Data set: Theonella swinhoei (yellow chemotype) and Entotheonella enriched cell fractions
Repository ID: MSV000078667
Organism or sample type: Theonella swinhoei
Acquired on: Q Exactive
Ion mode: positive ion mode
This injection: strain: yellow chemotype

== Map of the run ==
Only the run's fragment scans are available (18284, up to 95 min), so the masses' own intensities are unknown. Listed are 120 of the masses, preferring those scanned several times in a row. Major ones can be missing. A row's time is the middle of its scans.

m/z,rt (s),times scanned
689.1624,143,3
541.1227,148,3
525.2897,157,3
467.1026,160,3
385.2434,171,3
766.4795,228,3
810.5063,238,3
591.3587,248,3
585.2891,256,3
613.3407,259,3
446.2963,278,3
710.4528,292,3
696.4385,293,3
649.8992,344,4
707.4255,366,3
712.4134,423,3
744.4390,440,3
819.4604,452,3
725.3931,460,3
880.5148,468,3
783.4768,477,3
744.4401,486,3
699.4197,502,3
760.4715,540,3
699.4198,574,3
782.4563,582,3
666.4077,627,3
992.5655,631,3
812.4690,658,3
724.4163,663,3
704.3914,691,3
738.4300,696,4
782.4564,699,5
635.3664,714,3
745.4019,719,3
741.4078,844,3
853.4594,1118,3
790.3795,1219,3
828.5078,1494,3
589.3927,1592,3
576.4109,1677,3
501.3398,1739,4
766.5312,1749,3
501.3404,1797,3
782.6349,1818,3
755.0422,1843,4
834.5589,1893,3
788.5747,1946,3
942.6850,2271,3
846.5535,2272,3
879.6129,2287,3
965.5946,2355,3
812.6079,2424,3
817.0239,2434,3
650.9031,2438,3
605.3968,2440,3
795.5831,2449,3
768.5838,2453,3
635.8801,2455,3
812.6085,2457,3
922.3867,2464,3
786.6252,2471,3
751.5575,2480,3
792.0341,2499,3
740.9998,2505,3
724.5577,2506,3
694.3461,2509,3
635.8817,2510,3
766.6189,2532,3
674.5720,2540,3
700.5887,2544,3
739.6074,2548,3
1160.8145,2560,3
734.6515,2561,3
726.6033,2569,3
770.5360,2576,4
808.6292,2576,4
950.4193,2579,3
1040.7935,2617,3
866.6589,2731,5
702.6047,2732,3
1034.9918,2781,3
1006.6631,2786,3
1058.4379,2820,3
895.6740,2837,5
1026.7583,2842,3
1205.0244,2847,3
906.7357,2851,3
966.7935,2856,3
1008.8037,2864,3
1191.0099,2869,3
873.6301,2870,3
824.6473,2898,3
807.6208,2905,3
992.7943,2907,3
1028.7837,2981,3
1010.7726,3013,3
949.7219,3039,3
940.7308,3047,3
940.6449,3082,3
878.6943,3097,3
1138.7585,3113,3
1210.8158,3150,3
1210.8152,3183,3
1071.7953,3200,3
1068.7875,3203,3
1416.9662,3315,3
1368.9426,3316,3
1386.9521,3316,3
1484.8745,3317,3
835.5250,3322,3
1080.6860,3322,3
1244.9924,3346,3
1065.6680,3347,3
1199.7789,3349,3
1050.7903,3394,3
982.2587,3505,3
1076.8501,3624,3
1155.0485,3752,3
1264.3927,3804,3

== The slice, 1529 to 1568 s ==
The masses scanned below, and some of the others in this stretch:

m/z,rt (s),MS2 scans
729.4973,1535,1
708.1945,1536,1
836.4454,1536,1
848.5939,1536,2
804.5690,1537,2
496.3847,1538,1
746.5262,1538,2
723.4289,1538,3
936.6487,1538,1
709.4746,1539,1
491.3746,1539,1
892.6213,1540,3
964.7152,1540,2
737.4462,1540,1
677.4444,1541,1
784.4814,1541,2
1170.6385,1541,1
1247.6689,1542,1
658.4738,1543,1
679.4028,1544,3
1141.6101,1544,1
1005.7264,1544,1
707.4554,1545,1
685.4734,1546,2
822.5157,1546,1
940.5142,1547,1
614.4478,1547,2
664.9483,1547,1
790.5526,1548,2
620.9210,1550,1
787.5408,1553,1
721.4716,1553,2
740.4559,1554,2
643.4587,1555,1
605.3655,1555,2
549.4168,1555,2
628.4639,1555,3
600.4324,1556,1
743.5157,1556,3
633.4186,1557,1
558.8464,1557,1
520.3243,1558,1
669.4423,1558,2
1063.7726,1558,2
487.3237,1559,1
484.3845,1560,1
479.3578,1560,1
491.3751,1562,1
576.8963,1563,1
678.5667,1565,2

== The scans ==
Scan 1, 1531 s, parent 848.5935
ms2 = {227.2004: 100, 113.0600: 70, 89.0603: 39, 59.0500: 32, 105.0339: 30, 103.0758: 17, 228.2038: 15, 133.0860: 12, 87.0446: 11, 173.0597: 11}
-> Ion formula probably C41H86NO16+.
Candidates for C41H82O16 [M+NH4]+, with the chance of each:
  CCCCCCCCCCCC(=O)OCCOCCOCCOCCOCCOCCOCCOCCOCCOCCOCCOCCOCCOCCOC, p=0.51
  not listed, p=0.49
Fragment ions:
  59.0500 = C3H7O+
  87.0446 = C4H7O2+
  89.0603 = C4H9O2+
  103.0758 = C5H11O2+
  105.0339 = C7H5O+
  113.0600 = C6H9O2+
  227.2004 = C14H27O2+

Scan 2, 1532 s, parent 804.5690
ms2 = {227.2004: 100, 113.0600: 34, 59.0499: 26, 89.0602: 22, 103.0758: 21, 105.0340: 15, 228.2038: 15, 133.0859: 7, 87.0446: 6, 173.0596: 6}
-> Tentatively CCCCCCCCCCCC(=O)OCCOCCOCCOCCOCCOCCOCCOCCOCCOCCOCCOCCOCCOC or a related isomer (C39H78O15, [M+NH4]+).
Fragment ions:
  59.0499 = C3H7O+
  87.0446 = C4H7O2+
  89.0602 = C4H9O2+
  103.0758 = C5H11O2+
  105.0340 = C7H5O+
  113.0600 = C6H9O2+
  227.2004 = C14H27O2+

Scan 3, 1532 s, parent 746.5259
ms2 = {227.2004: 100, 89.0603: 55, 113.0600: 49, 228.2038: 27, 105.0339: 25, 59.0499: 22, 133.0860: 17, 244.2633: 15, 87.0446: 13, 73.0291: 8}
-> Tentatively CCCCCCCCCCCC(=O)OCCOCCOCCOCCOCCOCCOCCOCCOCCOCCOCCOCCO or a related isomer (C36H72O14, [M+NH4]+).
Candidates for C36H72O14 [M+NH4]+, with the chance of each:
  CCCCCCCCCCCC(=O)OCCOCCOCCOCCOCCOCCOCCOCCOCCOCCOCCOCCO, p=0.34
  not listed, p=0.66
Fragment ions:
  59.0499 = C3H7O+
  73.0291 = C3H5O2+
  87.0446 = C4H7O2+
  89.0603 = C4H9O2+
  105.0339 = C7H5O+
  113.0600 = C6H9O2+
  227.2004 = C14H27O2+
  244.2633 = C15H34NO+

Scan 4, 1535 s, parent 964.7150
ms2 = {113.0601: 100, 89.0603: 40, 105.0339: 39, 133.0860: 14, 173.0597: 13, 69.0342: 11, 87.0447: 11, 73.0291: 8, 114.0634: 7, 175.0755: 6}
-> Low-mass fragments fit 89.0603 C4H9O2+, 87.0447 C4H7O2+, 73.0291 C3H5O2+. Commonly read as 89.0603 (polyethylene glycol unit), though other structures fit.

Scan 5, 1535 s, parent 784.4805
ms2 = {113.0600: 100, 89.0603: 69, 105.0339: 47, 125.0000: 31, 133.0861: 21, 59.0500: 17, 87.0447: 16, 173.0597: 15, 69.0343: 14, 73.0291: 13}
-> Ion formula probably C36H75KNO14+. This ion alone may not settle the call.
Fragment ions:
  59.0500 = C3H7O+
  69.0343 = C4H5O+
  73.0291 = C3H5O2+
  87.0447 = C4H7O2+
  89.0603 = C4H9O2+
  105.0339 = C7H5O+
  113.0600 = C6H9O2+
  125.0000 = C4H6KO2+

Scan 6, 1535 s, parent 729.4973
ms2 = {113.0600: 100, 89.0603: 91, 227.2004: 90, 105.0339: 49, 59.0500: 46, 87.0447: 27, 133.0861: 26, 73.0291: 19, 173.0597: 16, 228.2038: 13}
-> Tentatively CCCCCCCCCCCC(=O)OCCOCCOCCOCCOCCOCCOCCOCCOCCOCCOCCOCCO or a related isomer (C36H72O14, [M+H]+).
Candidates for C36H72O14 [M+H]+, with the chance of each:
  CCCCCCCCCCCC(=O)OCCOCCOCCOCCOCCOCCOCCOCCOCCOCCOCCOCCO, p=0.37
  not listed, p=0.63
Fragment ions:
  59.0500 = C3H7O+
  73.0291 = C3H5O2+
  87.0447 = C4H7O2+
  89.0603 = C4H9O2+
  105.0339 = C7H5O+
  113.0600 = C6H9O2+
  227.2004 = C14H27O2+

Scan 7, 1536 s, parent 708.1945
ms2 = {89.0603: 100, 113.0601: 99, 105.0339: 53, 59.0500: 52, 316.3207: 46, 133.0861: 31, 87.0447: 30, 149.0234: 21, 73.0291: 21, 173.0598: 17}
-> Low-mass fragments fit 89.0603 C4H9O2+, 87.0447 C4H7O2+, 73.0291 C3H5O2+, 59.0500 C3H7O+. Commonly read as 89.0603 (polyethylene glycol unit), though other structures fit.

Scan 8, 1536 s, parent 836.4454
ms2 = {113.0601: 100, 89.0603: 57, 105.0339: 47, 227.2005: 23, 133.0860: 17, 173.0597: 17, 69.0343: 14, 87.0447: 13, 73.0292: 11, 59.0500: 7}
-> Ion formula probably C43H66NO15+.
Fragment ions:
  59.0500 = C3H7O+
  69.0343 = C4H5O+
  73.0292 = C3H5O2+
  87.0447 = C4H7O2+
  89.0603 = C4H9O2+
  105.0339 = C7H5O+
  113.0601 = C6H9O2+
  227.2005 = C14H27O2+

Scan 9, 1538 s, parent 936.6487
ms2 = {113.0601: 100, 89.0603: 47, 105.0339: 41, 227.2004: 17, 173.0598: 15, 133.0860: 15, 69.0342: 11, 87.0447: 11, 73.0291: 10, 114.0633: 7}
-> Low-mass fragments fit 89.0603 C4H9O2+, 87.0447 C4H7O2+, 73.0291 C3H5O2+. Commonly read as 89.0603 (polyethylene glycol unit), though other structures fit.

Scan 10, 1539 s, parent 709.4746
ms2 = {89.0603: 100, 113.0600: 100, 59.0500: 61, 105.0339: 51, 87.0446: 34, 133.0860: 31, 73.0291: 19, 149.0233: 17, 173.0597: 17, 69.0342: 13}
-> Ranked ion formulas (unconfirmed): C36H69O13+, score 0.11. Low-mass fragments fit 89.0603 C4H9O2+, 87.0446 C4H7O2+, 73.0291 C3H5O2+, 59.0500 C3H7O+. Commonly read as 89.0603 (polyethylene glycol unit), though other structures fit.

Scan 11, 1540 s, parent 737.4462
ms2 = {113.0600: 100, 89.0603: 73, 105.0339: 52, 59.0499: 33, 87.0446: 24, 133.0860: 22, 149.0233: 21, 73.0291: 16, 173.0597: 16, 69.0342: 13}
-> Tentatively CCCCCCCCCCCC(=O)OCCOCCOCCOCCOCCOCCOCCOCCOCCOCCOCCOC or a related isomer (C35H70O13, [M+K]+). This ion alone may not settle the call.
Fragment ions:
  59.0499 = C3H7O+
  69.0342 = C4H5O+
  73.0291 = C3H5O2+
  87.0446 = C4H7O2+
  89.0603 = C4H9O2+
  105.0339 = C7H5O+
  113.0600 = C6H9O2+

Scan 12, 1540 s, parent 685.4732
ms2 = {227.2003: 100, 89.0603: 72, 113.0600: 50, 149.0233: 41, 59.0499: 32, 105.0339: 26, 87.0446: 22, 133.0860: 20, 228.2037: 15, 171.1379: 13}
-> Ion formula probably C34H69O13+.
Fragment ions:
  59.0499 = C3H7O+
  87.0446 = C4H7O2+
  89.0603 = C4H9O2+
  105.0339 = C7H5O+
  113.0600 = C6H9O2+
  171.1379 = C10H19O2+
  227.2003 = C14H27O2+

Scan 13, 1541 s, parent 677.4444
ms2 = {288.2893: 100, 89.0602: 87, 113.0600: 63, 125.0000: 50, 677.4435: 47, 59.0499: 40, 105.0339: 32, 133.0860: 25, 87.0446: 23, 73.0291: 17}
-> Composition C33H66NaO12+; not identified further. This ion alone may not settle the call.
Fragment ions:
  59.0499 = C3H7O+
  73.0291 = C3H5O2+
  87.0446 = C4H7O2+
  89.0602 = C4H9O2+
  105.0339 = C7H5O+
  113.0600 = C6H9O2+
  677.4435 = C33H66NaO12+ precursor

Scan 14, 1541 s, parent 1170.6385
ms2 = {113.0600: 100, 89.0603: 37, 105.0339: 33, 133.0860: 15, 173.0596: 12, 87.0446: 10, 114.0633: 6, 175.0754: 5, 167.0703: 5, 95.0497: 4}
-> Low-mass fragments fit 89.0603 C4H9O2+, 87.0446 C4H7O2+. Commonly read as 89.0603 (polyethylene glycol unit), though other structures fit.

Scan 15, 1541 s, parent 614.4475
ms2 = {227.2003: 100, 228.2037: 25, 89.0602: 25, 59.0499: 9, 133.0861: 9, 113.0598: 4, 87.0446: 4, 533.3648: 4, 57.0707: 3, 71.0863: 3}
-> Tentatively CCCCCCCCCCCC(=O)OCCOCCOCCOCCOCCOCCOCCOCCOCCO or a related isomer (C30H60O11, [M+NH4]+).
Candidates for C30H60O11 [M+NH4]+, with the chance of each:
  CCCCCCCCCCCC(=O)OCCOCCOCCOCCOCCOCCOCCOCCOCCO, p=0.37
  not listed, p=0.63
Fragment ions:
  59.0499 = C3H7O+
  87.0446 = C4H7O2+
  89.0602 = C4H9O2+
  113.0598 = C6H9O2+
  227.2003 = C14H27O2+

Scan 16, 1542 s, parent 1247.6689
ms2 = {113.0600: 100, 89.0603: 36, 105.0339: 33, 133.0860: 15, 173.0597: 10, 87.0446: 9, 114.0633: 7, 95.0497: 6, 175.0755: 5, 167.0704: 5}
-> Low-mass fragments fit 89.0603 C4H9O2+, 87.0446 C4H7O2+. Commonly read as 89.0603 (polyethylene glycol unit), though other structures fit.

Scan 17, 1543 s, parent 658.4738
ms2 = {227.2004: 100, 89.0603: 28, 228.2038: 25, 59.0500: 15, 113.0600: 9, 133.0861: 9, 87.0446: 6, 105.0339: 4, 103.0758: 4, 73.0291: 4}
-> Tentatively CCCCCCCCCCCC(=O)OCCOCCOCCOCCOCCOCCOCCOCCOCCOCCO or a related isomer (C32H64O12, [M+NH4]+). Likely class: Fatty Acyls.
Candidates for C32H64O12 [M+NH4]+, with the chance of each:
  CCCCCCCCCCCC(=O)OCCOCCOCCOCCOCCOCCOCCOCCOCCOCCO, p=0.40
  not listed, p=0.60
Fragment ions:
  59.0500 = C3H7O+
  87.0446 = C4H7O2+
  89.0603 = C4H9O2+
  105.0339 = C7H5O+
  113.0600 = C6H9O2+
  227.2004 = C14H27O2+

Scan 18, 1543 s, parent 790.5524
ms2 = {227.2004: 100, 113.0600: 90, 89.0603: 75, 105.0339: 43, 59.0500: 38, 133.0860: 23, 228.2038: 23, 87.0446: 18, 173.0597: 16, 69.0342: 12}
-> Ion formula probably C38H80NO15+.
Candidates for C38H76O15 [M+NH4]+, with the chance of each:
  CCCCCCCCCCCC(=O)OCCOCCOCCOCCOCCOCCOCCOCCOCCOCCOCCOCCOCCO, p=0.49
  not listed, p=0.51
Fragment ions:
  59.0500 = C3H7O+
  69.0342 = C4H5O+
  87.0446 = C4H7O2+
  89.0603 = C4H9O2+
  105.0339 = C7H5O+
  113.0600 = C6H9O2+
  227.2004 = C14H27O2+

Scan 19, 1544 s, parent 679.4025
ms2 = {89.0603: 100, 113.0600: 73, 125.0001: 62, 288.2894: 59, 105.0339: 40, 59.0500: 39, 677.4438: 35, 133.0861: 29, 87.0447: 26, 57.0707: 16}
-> Tentatively CCCCCCCCCCCC(=O)OCCOCCOCCOCCOCCOCCOCCOCCOCCOCCO or a related isomer (C32H64O12, [M+K]+). This ion alone may not settle the call.
Fragment ions:
  57.0707 = C4H9+
  59.0500 = C3H7O+
  87.0447 = C4H7O2+
  89.0603 = C4H9O2+
  105.0339 = C7H5O+
  113.0600 = C6H9O2+
  125.0001 = C4H6KO2+

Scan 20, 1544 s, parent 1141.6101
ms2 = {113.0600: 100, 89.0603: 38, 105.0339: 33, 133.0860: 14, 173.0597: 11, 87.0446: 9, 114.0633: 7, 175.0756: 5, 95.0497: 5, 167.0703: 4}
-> Low-mass fragments fit 89.0603 C4H9O2+, 87.0446 C4H7O2+. Commonly read as 89.0603 (polyethylene glycol unit), though other structures fit.

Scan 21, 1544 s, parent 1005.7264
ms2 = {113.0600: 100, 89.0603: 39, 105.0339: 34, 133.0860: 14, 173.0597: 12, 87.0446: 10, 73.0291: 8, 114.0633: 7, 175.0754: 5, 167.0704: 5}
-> Low-mass fragments fit 89.0603 C4H9O2+, 87.0446 C4H7O2+, 73.0291 C3H5O2+. Commonly read as 89.0603 (polyethylene glycol unit), though other structures fit.

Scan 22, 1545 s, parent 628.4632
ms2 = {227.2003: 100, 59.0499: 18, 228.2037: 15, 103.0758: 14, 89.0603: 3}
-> Likely formula C31H62O11 ([M+NH4]+, ion C31H66NO11+).
Candidates for C31H62O11 [M+NH4]+, with the chance of each:
  CCCCCCCCCCCC(=O)OCCOCCOCCOCCOCCOCCOCCOCCOCCOC, p=0.59
  not listed, p=0.41
Fragment ions:
  59.0499 = C3H7O+
  103.0758 = C5H11O2+
  227.2003 = C14H27O2+

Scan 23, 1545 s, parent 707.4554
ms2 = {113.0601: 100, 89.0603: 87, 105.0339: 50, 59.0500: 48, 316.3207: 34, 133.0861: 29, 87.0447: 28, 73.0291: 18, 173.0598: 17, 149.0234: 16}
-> Ion formula probably C34H68NaO13+. This ion alone may not settle the call.
Fragment ions:
  59.0500 = C3H7O+
  73.0291 = C3H5O2+
  87.0447 = C4H7O2+
  89.0603 = C4H9O2+
  105.0339 = C7H5O+
  113.0601 = C6H9O2+

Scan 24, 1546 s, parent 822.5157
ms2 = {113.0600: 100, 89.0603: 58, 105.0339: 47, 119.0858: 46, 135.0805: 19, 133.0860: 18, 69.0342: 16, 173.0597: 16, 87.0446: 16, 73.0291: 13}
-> Low-mass fragments fit 89.0603 C4H9O2+, 87.0446 C4H7O2+, 73.0291 C3H5O2+. Commonly read as 89.0603 (polyethylene glycol unit), though other structures fit.

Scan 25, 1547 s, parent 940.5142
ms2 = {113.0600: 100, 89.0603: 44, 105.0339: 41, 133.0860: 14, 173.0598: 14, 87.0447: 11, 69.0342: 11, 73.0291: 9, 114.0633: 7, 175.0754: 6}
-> Ion formula probably C48H78NO17+.
Fragment ions:
  69.0342 = C4H5O+
  73.0291 = C3H5O2+
  87.0447 = C4H7O2+
  89.0603 = C4H9O2+
  105.0339 = C7H5O+
  113.0600 = C6H9O2+
  175.0754 = C11H11O2+

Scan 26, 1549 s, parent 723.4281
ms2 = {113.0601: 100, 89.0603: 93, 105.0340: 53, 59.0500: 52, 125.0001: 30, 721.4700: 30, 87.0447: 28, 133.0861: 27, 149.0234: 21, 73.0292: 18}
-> Ion formula probably C34H68KO13+. This ion alone may not settle the call.
Fragment ions:
  59.0500 = C3H7O+
  73.0292 = C3H5O2+
  87.0447 = C4H7O2+
  89.0603 = C4H9O2+
  105.0340 = C7H5O+
  113.0601 = C6H9O2+
  125.0001 = C4H6KO2+

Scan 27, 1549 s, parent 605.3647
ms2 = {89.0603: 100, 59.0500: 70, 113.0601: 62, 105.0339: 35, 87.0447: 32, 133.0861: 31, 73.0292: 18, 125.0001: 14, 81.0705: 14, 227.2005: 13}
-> Tentatively CCCCCCCCCCCC(=O)OCCOCCOCCOCCOCCOCCOCCOCCOC or a related isomer (C29H58O10, [M+K]+). This ion alone may not settle the call.
Fragment ions:
  59.0500 = C3H7O+
  73.0292 = C3H5O2+
  81.0705 = C6H9+
  87.0447 = C4H7O2+
  89.0603 = C4H9O2+
  105.0339 = C7H5O+
  113.0601 = C6H9O2+
  125.0001 = C4H6KO2+
  227.2005 = C14H27O2+

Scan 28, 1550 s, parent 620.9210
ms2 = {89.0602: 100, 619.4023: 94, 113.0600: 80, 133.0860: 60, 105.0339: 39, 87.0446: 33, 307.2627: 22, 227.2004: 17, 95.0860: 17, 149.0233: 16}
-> Low-mass fragments fit 89.0602 C4H9O2+, 87.0446 C4H7O2+. Commonly read as 89.0602 (polyethylene glycol unit), though other structures fit.

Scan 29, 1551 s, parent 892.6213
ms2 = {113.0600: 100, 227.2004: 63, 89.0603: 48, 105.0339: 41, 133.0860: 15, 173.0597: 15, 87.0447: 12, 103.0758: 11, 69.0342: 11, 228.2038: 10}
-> Tentatively CCCCCCCCCCCC(=O)OCCOCCOCCOCCOCCOCCOCCOCCOCCOCCOCCOCCOCCOCCOCCOC or a related isomer (C43H86O17, [M+NH4]+).
Fragment ions:
  69.0342 = C4H5O+
  87.0447 = C4H7O2+
  89.0603 = C4H9O2+
  103.0758 = C5H11O2+
  105.0339 = C7H5O+
  113.0600 = C6H9O2+
  227.2004 = C14H27O2+

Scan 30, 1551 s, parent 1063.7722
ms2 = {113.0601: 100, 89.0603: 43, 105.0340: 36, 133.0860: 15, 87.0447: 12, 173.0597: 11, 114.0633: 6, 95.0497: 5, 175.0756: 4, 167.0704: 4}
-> Low-mass fragments fit 89.0603 C4H9O2+, 87.0447 C4H7O2+. Commonly read as 89.0603 (polyethylene glycol unit), though other structures fit.

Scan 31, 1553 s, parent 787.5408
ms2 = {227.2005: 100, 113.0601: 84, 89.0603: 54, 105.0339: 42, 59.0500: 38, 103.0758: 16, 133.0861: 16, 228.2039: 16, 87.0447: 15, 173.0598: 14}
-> Ion formula probably C39H79O15+. A better scan would help confirm this.
Candidates for C39H78O15 [M+H]+, with the chance of each:
  CCCCCCCCCCCC(=O)OCCOCCOCCOCCOCCOCCOCCOCCOCCOCCOCCOCCOCCOC, p=0.27
  not listed, p=0.73
Fragment ions:
  59.0500 = C3H7O+
  87.0447 = C4H7O2+
  89.0603 = C4H9O2+
  103.0758 = C5H11O2+
  105.0339 = C7H5O+
  113.0601 = C6H9O2+
  227.2005 = C14H27O2+

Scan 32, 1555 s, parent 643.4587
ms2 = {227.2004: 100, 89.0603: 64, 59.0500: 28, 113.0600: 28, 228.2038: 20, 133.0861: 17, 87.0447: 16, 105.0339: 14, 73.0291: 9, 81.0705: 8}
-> Low-mass fragments fit 89.0603 C4H9O2+, 87.0447 C4H7O2+, 81.0705 C6H9+, 73.0291 C3H5O2+, 59.0500 C3H7O+. Commonly read as 89.0603 (polyethylene glycol unit), though other structures fit.

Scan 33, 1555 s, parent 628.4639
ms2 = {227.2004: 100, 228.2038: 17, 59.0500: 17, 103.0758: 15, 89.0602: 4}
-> Likely formula C31H62O11 ([M+NH4]+, ion C31H66NO11+).
Candidates for C31H62O11 [M+NH4]+, with the chance of each:
  CCCCCCCCCCCC(=O)OCCOCCOCCOCCOCCOCCOCCOCCOCCOC, p=0.59
  not listed, p=0.41
Fragment ions:
  59.0500 = C3H7O+
  103.0758 = C5H11O2+
  227.2004 = C14H27O2+

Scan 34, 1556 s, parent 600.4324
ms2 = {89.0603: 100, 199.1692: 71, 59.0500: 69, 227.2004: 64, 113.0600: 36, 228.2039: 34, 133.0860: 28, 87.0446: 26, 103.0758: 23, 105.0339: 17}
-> Ion formula probably C29H62NO11+. This spectrum alone may not be enough to confirm it.
Candidates for C29H58O11 [M+NH4]+, with the chance of each:
  CCCCCCCCCCOCCOCCOCCOCCOCCOCCOCCOCCOCCC(=O)O, p=0.15
  CCCCCCCCCCOCCOCCOCCOCCOCCOCCOCCOCCOCC(=O)OC, p=0.03
  not listed, p=0.82
Fragment ions:
  59.0500 = C3H7O+
  87.0446 = C4H7O2+
  89.0603 = C4H9O2+
  103.0758 = C5H11O2+
  105.0339 = C7H5O+
  113.0600 = C6H9O2+
  199.1692 = C12H23O2+
  227.2004 = C14H27O2+

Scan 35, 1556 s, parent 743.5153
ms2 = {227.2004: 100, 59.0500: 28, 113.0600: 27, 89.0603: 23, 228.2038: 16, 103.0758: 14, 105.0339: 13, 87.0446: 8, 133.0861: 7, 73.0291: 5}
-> Tentatively CCCCCCCCCCCC(=O)OCCOCCOCCOCCOCCOCCOCCOCCOCCOCCOCCOCCOC or a related isomer (C37H74O14, [M+H]+).
Fragment ions:
  59.0500 = C3H7O+
  73.0291 = C3H5O2+
  87.0446 = C4H7O2+
  89.0603 = C4H9O2+
  103.0758 = C5H11O2+
  105.0339 = C7H5O+
  113.0600 = C6H9O2+
  227.2004 = C14H27O2+

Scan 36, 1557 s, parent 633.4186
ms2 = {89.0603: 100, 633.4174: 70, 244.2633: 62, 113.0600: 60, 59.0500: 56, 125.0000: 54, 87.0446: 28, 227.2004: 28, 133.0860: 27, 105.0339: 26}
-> Tentatively CCCCCCCCCCCC(=O)OCCOCCOCCOCCOCCOCCOCCOCCOCCOC or a related isomer (C31H62O11, [M+Na]+). This ion alone may not settle the call.
Fragment ions:
  59.0500 = C3H7O+
  87.0446 = C4H7O2+
  89.0603 = C4H9O2+
  105.0339 = C7H5O+
  113.0600 = C6H9O2+
  227.2004 = C14H27O2+
  633.4174 = C31H62NaO11+ precursor

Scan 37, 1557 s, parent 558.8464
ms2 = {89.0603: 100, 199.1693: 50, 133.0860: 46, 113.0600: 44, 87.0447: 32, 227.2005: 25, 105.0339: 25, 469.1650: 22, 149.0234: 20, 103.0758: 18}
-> Low-mass fragments fit 89.0603 C4H9O2+, 87.0447 C4H7O2+. Commonly read as 89.0603 (polyethylene glycol unit), though other structures fit.

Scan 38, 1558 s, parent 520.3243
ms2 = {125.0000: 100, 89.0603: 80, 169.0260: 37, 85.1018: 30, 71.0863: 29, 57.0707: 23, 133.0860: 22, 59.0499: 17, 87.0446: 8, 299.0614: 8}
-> Ion formula probably C22H51NO10P+. This ion alone may not settle the call.
Fragment ions:
  57.0707 = C4H9+
  59.0499 = C3H7O+
  71.0863 = C5H11+
  85.1018 = C6H13+
  87.0446 = C4H7O2+
  89.0603 = C4H9O2+
  125.0000 = C2H6O4P+
  169.0260 = C4H10O5P+

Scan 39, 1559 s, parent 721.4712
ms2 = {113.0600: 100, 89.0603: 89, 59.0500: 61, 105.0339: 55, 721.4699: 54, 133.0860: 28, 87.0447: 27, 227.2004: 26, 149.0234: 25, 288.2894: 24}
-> Tentatively CCCCCCCCCCCC(=O)OCCOCCOCCOCCOCCOCCOCCOCCOCCOCCOCCOC or a related isomer (C35H70O13, [M+Na]+). This ion alone may not settle the call.
Fragment ions:
  59.0500 = C3H7O+
  87.0447 = C4H7O2+
  89.0603 = C4H9O2+
  105.0339 = C7H5O+
  113.0600 = C6H9O2+
  227.2004 = C14H27O2+
  721.4699 = C35H70NaO13+ precursor

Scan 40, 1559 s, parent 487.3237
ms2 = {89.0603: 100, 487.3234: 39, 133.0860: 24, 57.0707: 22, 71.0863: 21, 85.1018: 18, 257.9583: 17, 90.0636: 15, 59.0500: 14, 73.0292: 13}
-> Ranked ion formulas (unconfirmed): C24H48NaO8+, score 0.12; C26H47O8+, score 0.10. Low-mass fragments fit 89.0603 C4H9O2+, 85.1018 C6H13+, 73.0292 C3H5O2+, 71.0863 C5H11+, 59.0500 C3H7O+, 57.0707 C4H9+. Commonly read as 89.0603 (polyethylene glycol unit), though other structures fit.

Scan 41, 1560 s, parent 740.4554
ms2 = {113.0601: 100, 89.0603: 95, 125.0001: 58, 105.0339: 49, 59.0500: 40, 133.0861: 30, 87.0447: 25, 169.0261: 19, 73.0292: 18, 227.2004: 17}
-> Ranked ion formulas (unconfirmed): C37H67NNaO12+, score 0.08. Low-mass fragments fit 89.0603 C4H9O2+, 87.0447 C4H7O2+, 73.0292 C3H5O2+, 59.0500 C3H7O+. Commonly read as 89.0603 (polyethylene glycol unit), though other structures fit.

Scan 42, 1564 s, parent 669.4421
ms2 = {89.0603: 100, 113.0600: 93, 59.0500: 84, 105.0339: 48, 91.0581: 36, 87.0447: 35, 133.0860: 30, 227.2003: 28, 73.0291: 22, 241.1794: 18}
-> Low-mass fragments fit 89.0603 C4H9O2+, 87.0447 C4H7O2+, 73.0291 C3H5O2+, 59.0500 C3H7O+. Commonly read as 89.0603 (polyethylene glycol unit), though other structures fit.

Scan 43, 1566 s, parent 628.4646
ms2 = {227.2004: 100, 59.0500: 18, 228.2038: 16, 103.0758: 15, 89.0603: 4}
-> Likely formula C31H62O11 ([M+NH4]+, ion C31H66NO11+).
Candidates for C31H62O11 [M+NH4]+, with the chance of each:
  CCCCCCCCCCCC(=O)OCCOCCOCCOCCOCCOCCOCCOCCOCCOC, p=0.59
  not listed, p=0.41
Fragment ions:
  59.0500 = C3H7O+
  103.0758 = C5H11O2+
  227.2004 = C14H27O2+

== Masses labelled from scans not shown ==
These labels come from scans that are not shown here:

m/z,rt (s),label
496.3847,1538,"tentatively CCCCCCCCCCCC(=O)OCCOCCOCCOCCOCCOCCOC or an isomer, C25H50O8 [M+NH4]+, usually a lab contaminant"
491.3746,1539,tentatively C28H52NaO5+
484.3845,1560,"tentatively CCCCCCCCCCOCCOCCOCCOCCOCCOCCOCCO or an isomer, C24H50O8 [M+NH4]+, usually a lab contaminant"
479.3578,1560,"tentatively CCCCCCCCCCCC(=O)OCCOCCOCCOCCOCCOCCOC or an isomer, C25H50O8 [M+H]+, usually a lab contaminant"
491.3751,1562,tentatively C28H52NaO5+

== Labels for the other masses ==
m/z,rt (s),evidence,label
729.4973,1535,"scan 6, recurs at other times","tentatively CCCCCCCCCCCC(=O)OCCOCCOCCOCCOCCOCCOCCOCCOCCOCCOCCOCCO or an isomer, C36H72O14 [M+H]+, usually a lab contaminant (perhaps background, or a peak's tail)"
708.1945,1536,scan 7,unlabelled
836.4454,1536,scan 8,tentatively C43H66NO15+
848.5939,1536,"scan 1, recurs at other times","tentatively C41H86NO16+ (perhaps background, or a peak's tail)"
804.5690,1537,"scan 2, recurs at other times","tentatively CCCCCCCCCCCC(=O)OCCOCCOCCOCCOCCOCCOCCOCCOCCOCCOCCOCCOCCOC or an isomer, C39H78O15 [M+NH4]+, usually a lab contaminant (perhaps background, or a peak's tail)"
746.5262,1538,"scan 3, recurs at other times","tentatively CCCCCCCCCCCC(=O)OCCOCCOCCOCCOCCOCCOCCOCCOCCOCCOCCOCCO or an isomer, C36H72O14 [M+NH4]+, usually a lab contaminant (perhaps background, or a peak's tail)"
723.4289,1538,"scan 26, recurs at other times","tentatively C34H68KO13+ (perhaps background, or a peak's tail)"
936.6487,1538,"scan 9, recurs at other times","unlabelled (perhaps background, or a peak's tail)"
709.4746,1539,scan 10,unlabelled
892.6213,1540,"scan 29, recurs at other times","tentatively CCCCCCCCCCCC(=O)OCCOCCOCCOCCOCCOCCOCCOCCOCCOCCOCCOCCOCCOCCOCCOC or an isomer, C43H86O17 [M+NH4]+, usually a lab contaminant (perhaps background, or a peak's tail)"
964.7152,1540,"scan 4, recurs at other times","unlabelled (perhaps background, or a peak's tail)"
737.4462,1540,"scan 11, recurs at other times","tentatively CCCCCCCCCCCC(=O)OCCOCCOCCOCCOCCOCCOCCOCCOCCOCCOCCOC or an isomer, C35H70O13 [M+K]+, usually a lab contaminant (perhaps background, or a peak's tail)"
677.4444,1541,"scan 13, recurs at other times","probably C33H66NaO12+ (perhaps background, or a peak's tail)"
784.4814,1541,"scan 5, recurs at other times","tentatively C36H75KNO14+ (perhaps background, or a peak's tail)"
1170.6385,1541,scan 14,unlabelled
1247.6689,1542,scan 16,unlabelled
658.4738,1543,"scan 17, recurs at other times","tentatively CCCCCCCCCCCC(=O)OCCOCCOCCOCCOCCOCCOCCOCCOCCOCCO or an isomer, C32H64O12 [M+NH4]+, usually a lab contaminant (perhaps background, or a peak's tail)"
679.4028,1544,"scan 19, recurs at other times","tentatively CCCCCCCCCCCC(=O)OCCOCCOCCOCCOCCOCCOCCOCCOCCOCCO or an isomer, C32H64O12 [M+K]+, usually a lab contaminant (perhaps background, or a peak's tail)"
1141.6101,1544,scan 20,unlabelled
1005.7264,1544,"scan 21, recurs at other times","unlabelled (perhaps background, or a peak's tail)"
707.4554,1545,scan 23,tentatively C34H68NaO13+
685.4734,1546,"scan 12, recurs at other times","tentatively C34H69O13+ (perhaps background, or a peak's tail)"
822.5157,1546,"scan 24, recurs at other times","unlabelled (perhaps background, or a peak's tail)"
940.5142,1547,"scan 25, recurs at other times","tentatively C48H78NO17+ (perhaps background, or a peak's tail)"
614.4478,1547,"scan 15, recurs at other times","tentatively CCCCCCCCCCCC(=O)OCCOCCOCCOCCOCCOCCOCCOCCOCCO or an isomer, C30H60O11 [M+NH4]+, usually a lab contaminant (perhaps background, or a peak's tail)"
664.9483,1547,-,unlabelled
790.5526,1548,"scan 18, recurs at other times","tentatively C38H80NO15+ (perhaps background, or a peak's tail)"
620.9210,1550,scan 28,unlabelled
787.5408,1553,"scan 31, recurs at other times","tentatively C39H79O15+ (perhaps background, or a peak's tail)"
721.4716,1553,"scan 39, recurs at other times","tentatively CCCCCCCCCCCC(=O)OCCOCCOCCOCCOCCOCCOCCOCCOCCOCCOCCOC or an isomer, C35H70O13 [M+Na]+, usually a lab contaminant (perhaps background, or a peak's tail)"
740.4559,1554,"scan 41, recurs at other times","unlabelled (perhaps background, or a peak's tail)"
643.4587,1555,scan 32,unlabelled
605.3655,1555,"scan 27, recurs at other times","tentatively CCCCCCCCCCCC(=O)OCCOCCOCCOCCOCCOCCOCCOCCOC or an isomer, C29H58O10 [M+K]+, usually a lab contaminant (perhaps background, or a peak's tail)"
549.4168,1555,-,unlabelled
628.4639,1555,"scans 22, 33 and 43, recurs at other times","probably C31H62O11 [M+NH4]+ (perhaps background, or a peak's tail)"
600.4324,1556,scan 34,tentatively C29H62NO11+
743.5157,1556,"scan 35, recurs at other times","tentatively CCCCCCCCCCCC(=O)OCCOCCOCCOCCOCCOCCOCCOCCOCCOCCOCCOCCOC or an isomer, C37H74O14 [M+H]+, usually a lab contaminant (perhaps background, or a peak's tail)"
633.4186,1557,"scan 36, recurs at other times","tentatively CCCCCCCCCCCC(=O)OCCOCCOCCOCCOCCOCCOCCOCCOCCOC or an isomer, C31H62O11 [M+Na]+, usually a lab contaminant (perhaps background, or a peak's tail)"
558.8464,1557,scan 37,unlabelled
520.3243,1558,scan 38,tentatively C22H51NO10P+
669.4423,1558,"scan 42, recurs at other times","unlabelled (perhaps background, or a peak's tail)"
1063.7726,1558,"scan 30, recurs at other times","unlabelled (perhaps background, or a peak's tail)"
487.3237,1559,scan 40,unlabelled
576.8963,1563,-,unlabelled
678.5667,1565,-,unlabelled